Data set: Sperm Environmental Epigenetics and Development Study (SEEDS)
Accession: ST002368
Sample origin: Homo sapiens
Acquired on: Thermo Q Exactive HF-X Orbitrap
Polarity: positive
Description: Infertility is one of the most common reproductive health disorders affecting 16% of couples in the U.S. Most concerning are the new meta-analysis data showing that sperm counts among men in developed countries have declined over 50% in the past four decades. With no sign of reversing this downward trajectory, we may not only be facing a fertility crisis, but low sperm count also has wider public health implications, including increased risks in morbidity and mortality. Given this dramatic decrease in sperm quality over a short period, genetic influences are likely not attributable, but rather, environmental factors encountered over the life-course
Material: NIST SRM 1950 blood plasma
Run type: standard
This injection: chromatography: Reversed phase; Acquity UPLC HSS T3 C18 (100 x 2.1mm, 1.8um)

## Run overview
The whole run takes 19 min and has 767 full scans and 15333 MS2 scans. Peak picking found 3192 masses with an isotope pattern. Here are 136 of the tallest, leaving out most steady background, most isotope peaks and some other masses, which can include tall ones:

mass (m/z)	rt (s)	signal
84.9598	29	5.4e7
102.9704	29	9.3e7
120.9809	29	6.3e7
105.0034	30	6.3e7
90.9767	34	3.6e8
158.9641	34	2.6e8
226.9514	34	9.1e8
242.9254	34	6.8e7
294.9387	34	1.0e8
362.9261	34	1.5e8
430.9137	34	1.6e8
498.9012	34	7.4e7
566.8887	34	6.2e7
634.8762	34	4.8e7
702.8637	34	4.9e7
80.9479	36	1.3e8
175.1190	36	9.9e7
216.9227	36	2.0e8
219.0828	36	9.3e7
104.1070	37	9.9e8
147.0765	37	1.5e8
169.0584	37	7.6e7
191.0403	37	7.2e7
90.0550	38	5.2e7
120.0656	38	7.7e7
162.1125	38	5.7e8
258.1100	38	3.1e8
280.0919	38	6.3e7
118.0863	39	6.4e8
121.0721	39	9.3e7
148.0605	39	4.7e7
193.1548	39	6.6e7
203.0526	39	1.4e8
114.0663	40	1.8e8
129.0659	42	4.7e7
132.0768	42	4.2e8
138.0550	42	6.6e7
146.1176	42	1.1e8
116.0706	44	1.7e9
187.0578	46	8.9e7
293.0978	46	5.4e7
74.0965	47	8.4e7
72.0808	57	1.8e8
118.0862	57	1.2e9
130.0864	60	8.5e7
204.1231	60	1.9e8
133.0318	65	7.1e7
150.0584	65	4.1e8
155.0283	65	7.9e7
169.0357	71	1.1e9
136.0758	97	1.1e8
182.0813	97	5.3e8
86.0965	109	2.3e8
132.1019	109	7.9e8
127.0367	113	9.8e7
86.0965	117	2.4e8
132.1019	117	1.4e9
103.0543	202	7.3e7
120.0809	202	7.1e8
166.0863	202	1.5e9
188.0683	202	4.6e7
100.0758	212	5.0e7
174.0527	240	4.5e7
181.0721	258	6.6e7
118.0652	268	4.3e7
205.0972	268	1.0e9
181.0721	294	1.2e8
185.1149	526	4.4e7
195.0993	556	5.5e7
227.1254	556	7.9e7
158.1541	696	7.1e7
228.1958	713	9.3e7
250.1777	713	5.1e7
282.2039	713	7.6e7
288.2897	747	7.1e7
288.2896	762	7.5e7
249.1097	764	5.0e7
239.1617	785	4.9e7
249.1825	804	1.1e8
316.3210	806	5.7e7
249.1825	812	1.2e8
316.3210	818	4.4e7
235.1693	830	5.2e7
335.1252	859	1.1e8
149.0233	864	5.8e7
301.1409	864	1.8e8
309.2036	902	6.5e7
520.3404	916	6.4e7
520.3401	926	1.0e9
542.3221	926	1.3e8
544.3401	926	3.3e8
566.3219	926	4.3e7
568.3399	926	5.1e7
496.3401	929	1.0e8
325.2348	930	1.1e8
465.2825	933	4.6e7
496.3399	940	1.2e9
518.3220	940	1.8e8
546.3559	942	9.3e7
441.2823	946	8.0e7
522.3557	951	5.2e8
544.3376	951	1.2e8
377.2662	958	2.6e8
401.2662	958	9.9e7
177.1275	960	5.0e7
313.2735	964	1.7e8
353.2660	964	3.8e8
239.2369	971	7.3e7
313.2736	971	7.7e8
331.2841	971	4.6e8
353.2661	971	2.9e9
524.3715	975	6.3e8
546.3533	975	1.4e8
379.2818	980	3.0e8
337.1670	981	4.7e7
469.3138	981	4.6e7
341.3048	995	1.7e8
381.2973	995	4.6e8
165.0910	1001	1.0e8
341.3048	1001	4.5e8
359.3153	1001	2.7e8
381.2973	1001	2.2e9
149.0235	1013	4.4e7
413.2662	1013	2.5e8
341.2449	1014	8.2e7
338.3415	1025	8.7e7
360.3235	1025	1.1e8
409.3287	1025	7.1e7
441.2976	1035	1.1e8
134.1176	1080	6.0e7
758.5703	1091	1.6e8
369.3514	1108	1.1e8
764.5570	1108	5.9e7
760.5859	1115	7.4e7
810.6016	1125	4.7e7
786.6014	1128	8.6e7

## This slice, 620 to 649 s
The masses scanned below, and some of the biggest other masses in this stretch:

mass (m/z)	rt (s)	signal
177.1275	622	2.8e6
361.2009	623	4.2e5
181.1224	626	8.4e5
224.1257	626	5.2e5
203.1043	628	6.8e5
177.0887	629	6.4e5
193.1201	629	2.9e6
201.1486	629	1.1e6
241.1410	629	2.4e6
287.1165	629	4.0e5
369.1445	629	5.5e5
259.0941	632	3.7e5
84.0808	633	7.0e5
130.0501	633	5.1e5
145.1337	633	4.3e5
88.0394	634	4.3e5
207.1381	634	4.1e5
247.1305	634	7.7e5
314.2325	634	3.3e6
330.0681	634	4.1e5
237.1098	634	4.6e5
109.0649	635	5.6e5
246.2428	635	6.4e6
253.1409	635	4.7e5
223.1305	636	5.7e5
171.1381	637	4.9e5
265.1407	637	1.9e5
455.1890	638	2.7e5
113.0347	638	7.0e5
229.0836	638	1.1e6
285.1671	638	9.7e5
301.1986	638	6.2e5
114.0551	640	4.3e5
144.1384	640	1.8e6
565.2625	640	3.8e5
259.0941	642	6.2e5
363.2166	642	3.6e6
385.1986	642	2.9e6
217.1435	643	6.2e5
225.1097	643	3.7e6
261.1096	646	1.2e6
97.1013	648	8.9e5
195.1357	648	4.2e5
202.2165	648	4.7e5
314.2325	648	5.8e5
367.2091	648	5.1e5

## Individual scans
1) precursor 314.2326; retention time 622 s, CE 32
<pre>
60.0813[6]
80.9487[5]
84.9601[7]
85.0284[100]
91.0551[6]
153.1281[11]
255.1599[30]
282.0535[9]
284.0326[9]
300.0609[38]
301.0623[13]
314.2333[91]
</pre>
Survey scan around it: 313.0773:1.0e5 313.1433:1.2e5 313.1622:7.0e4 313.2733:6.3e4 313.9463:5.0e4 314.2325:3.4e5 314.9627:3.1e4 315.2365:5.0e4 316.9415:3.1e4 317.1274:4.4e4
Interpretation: [M+H]+ of CAR 10:1, C17H31NO4 (rule-based lipid annotation). Double-bond position and branching are not determined.
Assigned peaks:
  314.2333 C17H32NO4+ (precursor)
  255.1599 C14H23O4+ (C3H9N lost)
  153.1281 C10H17O+
  91.0551 C7H7+
  85.0284 C4H5O2+
  60.0813 C3H10N+

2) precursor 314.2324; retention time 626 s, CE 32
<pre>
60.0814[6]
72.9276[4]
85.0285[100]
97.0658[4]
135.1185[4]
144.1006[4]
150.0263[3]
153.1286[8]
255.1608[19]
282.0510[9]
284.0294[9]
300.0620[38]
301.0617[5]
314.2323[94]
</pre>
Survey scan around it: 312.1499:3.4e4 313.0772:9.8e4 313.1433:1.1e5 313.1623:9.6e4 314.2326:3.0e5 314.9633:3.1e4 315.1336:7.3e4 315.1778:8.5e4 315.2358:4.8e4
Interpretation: [M+H]+ of CAR 10:1, C17H31NO4 (rule-based lipid annotation). Double-bond position and branching are not determined.
Assigned peaks:
  314.2323 C17H32NO4+ (precursor)
  85.0285 C4H5O2+
  60.0814 C3H10N+

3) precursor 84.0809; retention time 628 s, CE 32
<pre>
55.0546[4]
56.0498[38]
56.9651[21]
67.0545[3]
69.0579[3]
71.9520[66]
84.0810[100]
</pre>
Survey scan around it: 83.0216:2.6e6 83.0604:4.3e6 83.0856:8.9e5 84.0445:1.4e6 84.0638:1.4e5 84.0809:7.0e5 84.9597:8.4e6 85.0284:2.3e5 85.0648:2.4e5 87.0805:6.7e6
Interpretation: The ion is C5H10N+. The spectrum may be mixed.

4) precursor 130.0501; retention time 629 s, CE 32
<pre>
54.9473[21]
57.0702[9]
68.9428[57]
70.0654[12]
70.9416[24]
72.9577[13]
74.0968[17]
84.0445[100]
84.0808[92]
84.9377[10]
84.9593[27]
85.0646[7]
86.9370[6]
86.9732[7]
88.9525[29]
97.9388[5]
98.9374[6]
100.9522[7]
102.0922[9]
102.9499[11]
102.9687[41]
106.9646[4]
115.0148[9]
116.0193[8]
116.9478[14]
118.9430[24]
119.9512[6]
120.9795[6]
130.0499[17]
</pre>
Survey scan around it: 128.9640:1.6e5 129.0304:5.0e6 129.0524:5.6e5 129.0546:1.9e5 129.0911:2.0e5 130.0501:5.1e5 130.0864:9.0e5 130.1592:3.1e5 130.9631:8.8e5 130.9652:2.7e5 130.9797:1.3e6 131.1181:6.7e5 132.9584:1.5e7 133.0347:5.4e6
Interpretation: Ion C5H8NO3+, likely [M+H]+ of C5H7NO3; structure open. Much of the strong signal is not assigned to this ion. The spectrum may be mixed.

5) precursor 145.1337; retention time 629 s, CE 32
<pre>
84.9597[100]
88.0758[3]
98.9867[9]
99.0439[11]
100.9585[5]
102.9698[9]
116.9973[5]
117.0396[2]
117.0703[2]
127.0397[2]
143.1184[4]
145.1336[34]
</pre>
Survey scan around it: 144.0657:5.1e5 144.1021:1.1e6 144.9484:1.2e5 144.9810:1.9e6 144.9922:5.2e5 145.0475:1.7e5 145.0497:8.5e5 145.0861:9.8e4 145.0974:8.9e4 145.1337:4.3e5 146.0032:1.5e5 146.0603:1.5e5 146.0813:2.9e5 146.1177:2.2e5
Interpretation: Tentative composition C7H17N2O+. Much of the strong signal is not assigned to this ion. The spectrum may be mixed.

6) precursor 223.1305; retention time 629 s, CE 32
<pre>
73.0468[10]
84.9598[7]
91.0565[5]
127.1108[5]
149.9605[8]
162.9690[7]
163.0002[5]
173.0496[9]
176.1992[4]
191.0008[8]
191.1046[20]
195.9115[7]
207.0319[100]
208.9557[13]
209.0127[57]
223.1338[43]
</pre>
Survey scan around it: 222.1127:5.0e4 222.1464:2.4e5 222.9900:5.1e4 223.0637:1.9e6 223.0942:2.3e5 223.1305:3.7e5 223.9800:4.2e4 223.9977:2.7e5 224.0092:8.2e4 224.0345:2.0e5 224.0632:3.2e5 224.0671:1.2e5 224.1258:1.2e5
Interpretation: Reads as siloxane background ion. The spectrum may be mixed.

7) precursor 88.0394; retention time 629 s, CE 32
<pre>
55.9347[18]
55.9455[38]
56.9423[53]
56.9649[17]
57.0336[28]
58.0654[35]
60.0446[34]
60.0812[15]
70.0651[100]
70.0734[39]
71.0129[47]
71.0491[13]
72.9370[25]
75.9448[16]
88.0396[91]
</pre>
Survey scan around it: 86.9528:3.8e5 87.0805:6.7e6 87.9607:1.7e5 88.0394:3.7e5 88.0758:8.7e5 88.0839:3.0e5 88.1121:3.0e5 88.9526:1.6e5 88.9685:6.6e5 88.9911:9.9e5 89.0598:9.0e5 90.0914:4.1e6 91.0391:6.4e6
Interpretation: Ion C3H6NO2+, likely [M+H]+ of C3H5NO2; structure open. The spectrum may be mixed.

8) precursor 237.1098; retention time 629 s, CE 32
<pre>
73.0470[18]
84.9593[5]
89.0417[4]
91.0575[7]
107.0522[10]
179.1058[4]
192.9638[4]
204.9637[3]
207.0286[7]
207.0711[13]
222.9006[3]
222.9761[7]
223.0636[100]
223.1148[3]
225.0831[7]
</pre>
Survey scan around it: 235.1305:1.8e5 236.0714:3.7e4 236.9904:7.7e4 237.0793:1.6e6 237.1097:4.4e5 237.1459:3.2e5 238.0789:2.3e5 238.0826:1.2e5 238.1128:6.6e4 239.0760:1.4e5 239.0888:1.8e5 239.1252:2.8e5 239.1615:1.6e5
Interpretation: Reads as siloxane background ion. The spectrum may be mixed.

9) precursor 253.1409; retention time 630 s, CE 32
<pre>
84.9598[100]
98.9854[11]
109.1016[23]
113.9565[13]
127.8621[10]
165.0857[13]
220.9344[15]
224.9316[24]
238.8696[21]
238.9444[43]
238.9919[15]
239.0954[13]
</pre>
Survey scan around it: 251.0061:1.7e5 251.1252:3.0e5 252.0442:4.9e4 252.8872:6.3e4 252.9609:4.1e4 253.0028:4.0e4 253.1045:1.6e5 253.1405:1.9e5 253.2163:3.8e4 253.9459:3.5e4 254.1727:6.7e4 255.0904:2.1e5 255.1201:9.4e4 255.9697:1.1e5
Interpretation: Reads as inorganic or metal-containing ion. The spectrum may be mixed.

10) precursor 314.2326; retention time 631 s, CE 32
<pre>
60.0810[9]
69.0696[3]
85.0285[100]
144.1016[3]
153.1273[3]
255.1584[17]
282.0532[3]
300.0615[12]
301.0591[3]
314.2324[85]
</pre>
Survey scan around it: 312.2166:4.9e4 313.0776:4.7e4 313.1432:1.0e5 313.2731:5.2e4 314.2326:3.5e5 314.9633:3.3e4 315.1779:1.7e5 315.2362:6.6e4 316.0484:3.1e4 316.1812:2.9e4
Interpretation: CAR 10:1, C17H32NO4, [M]+ (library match). The chain is known only by its carbons and double bonds.
Assigned peaks:
  314.2324 C17H32NO4+ (precursor)
  255.1584 C14H23O4+ (C3H9N lost)
  153.1273 C10H17O+
  85.0285 C4H5O2+
  60.0810 C3H10N+

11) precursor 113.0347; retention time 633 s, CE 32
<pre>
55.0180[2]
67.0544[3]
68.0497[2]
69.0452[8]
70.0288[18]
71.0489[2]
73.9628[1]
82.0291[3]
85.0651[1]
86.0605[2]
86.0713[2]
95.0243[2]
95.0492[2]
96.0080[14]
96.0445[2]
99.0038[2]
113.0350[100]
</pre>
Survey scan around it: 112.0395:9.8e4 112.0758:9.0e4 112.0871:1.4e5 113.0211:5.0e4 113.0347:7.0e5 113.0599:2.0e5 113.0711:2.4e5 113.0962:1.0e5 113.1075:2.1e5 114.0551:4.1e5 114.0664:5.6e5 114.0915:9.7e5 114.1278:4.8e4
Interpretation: Ion C4H5N2O2+, likely [M+H]+ of C4H4N2O2; structure open. Likely class: Diazines.
Assigned peaks:
  113.0350 C4H5N2O2+ (precursor)
  96.0080 C4H2NO2+ (NH3 lost)
  95.0243 C4H3N2O+ (H2O lost)
  70.0288 C3H4NO+ (HNCO lost)
  69.0452 C3H5N2+ (CO2 lost)
  55.0180 C3H3O+ (CH2N2O lost)
Candidates for C4H4N2O2 [M+H]+, with the chance of each:
  Uracil, O=c1cc[nH]c(=O)[nH]1, p=0.48
  not listed, p=0.52

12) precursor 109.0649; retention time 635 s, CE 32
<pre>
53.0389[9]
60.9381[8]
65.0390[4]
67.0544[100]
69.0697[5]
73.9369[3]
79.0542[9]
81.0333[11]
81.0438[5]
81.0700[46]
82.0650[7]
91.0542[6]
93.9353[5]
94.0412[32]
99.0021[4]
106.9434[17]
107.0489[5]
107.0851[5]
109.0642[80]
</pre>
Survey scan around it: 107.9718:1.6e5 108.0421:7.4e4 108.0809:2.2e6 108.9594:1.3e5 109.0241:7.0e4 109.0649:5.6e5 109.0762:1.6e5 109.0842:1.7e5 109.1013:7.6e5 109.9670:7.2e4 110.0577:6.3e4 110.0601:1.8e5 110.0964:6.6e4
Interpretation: Ion C7H9O+, likely [M+H]+ of C7H8O; structure open.
Assigned peaks:
  109.0642 C7H9O+ (precursor)
  94.0412 C6H6O+•
  91.0542 C7H7+ (H2O lost)
  81.0700 C6H9+ (CO lost)
  81.0333 C5H5O+ (C2H4 lost)
  79.0542 C6H7+ (CH2O lost)
  67.0544 C5H7+ (C2H2O lost)
  65.0390 C5H5+ (C2H4O lost)
  53.0389 C4H5+ (C3H4O lost)

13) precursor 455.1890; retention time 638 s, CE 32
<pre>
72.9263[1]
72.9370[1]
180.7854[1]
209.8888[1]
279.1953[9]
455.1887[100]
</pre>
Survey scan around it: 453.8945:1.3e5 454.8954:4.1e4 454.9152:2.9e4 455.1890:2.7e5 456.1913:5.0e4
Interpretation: Formula candidates: C20H32NaO10+ 0.10. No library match.

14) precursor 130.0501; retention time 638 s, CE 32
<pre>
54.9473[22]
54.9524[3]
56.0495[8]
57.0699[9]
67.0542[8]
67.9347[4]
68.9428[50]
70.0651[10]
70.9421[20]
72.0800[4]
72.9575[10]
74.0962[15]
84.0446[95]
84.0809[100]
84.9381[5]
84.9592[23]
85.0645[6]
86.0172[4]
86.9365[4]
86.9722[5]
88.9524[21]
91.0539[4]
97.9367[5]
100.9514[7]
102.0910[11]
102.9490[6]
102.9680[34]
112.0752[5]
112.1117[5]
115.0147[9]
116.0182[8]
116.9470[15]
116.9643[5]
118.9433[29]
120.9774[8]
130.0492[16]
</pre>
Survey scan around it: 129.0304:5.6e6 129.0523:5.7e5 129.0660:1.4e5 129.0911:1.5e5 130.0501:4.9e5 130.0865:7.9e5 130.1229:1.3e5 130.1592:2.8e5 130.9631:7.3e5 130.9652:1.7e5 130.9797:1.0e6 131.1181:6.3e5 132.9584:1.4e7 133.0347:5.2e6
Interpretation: Ion C5H8NO3+, likely [M+H]+ of C5H7NO3; structure open. Much of the strong signal is not assigned to this ion. The spectrum may be mixed.

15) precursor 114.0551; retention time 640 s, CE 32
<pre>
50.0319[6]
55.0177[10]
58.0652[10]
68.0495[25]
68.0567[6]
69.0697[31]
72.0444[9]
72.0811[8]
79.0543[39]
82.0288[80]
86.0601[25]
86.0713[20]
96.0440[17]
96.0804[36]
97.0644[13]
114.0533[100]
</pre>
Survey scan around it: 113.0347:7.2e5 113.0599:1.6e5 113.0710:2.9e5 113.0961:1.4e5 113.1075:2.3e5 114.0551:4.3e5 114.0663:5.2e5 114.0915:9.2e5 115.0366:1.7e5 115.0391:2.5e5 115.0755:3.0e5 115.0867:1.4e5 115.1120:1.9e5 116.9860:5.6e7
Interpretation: Ion C5H8NO2+, likely [M+H]+ of C5H7NO2; structure open.
Assigned peaks:
  96.0440 C5H6NO+ (H2O lost)
  86.0601 C4H8NO+ (CO lost)
  82.0288 C4H4NO+ (CH4O lost)
  72.0444 C3H6NO+ (C2H2O lost)
  68.0495 C4H6N+ (CH2O2 lost)
  58.0652 C3H8N+ (C2O2 lost)
  55.0177 C3H3O+ (C2H5NO lost)
Candidates for C5H7NO2 [M+H]+, with the chance of each:
  N-Methylsuccinimide, CN1C(=O)CCC1=O, p=0.12
  not listed, p=0.88

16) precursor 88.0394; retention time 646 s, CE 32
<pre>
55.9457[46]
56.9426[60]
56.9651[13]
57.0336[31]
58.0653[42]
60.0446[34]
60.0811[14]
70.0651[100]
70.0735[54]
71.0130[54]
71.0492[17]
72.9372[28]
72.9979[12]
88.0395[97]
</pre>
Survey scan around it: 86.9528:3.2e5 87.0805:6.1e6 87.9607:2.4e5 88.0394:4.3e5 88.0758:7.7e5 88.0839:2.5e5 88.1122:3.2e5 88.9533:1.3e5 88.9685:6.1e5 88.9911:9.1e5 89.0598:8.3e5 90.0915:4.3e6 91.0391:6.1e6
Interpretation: Ion C3H6NO2+, likely [M+H]+ of C3H5NO2; structure open. The spectrum may be mixed.

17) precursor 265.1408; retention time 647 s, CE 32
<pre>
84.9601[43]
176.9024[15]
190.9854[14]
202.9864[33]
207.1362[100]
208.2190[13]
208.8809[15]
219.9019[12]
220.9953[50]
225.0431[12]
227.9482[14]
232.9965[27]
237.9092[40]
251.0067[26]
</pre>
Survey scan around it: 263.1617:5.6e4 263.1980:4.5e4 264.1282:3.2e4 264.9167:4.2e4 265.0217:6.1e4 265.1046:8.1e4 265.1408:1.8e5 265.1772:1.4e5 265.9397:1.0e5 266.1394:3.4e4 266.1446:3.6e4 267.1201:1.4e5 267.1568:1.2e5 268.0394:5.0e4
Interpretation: Tentative composition C13H22NaO4+. This ion alone may not settle the call. The spectrum may be mixed.

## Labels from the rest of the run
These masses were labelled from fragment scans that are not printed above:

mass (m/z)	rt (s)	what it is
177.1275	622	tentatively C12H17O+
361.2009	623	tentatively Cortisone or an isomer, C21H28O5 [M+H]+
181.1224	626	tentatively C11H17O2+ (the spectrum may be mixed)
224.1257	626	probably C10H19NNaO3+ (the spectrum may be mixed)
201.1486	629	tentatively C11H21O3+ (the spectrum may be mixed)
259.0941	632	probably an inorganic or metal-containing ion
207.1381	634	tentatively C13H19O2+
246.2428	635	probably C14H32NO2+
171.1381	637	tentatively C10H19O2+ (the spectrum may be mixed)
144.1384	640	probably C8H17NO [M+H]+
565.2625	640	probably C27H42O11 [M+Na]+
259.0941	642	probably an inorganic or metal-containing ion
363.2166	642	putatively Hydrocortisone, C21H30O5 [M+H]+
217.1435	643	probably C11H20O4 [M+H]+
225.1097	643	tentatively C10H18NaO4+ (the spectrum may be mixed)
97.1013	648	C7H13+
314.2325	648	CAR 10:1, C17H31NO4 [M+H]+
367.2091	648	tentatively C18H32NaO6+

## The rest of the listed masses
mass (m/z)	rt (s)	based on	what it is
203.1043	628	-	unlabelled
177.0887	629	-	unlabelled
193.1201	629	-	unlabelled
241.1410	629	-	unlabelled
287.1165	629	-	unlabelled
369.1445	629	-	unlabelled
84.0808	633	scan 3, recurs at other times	probably C5H10N+ (the spectrum may be mixed) (perhaps background, or a peak's tail)
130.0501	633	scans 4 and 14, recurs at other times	probably C5H7NO3 [M+H]+ (the spectrum may be mixed) (perhaps background, or a peak's tail)
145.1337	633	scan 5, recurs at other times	tentatively C7H17N2O+ (the spectrum may be mixed) (perhaps background, or a peak's tail)
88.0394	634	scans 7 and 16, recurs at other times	probably C3H5NO2 [M+H]+ (the spectrum may be mixed) (perhaps background, or a peak's tail)
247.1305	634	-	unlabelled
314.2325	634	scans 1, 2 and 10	CAR 10:1, C17H31NO4 [M+H]+
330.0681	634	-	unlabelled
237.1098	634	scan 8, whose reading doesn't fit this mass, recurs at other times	unlabelled (perhaps background, or a peak's tail)
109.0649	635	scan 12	probably C7H8O [M+H]+
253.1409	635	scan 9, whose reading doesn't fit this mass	unlabelled
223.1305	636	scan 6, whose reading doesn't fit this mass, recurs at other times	unlabelled (perhaps background, or a peak's tail)
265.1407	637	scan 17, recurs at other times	tentatively C13H22NaO4+ (the spectrum may be mixed) (perhaps background, or a peak's tail)
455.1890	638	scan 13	unlabelled
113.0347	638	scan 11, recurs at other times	probably C4H4N2O2 [M+H]+ (perhaps background, or a peak's tail)
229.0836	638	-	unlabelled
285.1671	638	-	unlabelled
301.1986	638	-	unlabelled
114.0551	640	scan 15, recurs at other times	probably C5H7NO2 [M+H]+ (perhaps background, or a peak's tail)
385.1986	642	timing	probably [M+Na]+ of the molecule that gives 363.2166 (putatively Hydrocortisone)
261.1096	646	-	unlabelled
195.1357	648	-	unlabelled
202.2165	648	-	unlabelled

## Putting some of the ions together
- At 642 s, 2 masses probably come from one molecule, putatively Hydrocortisone (C21H30O5): 363.2166 [M+H]+ and 385.1986 [M+Na]+.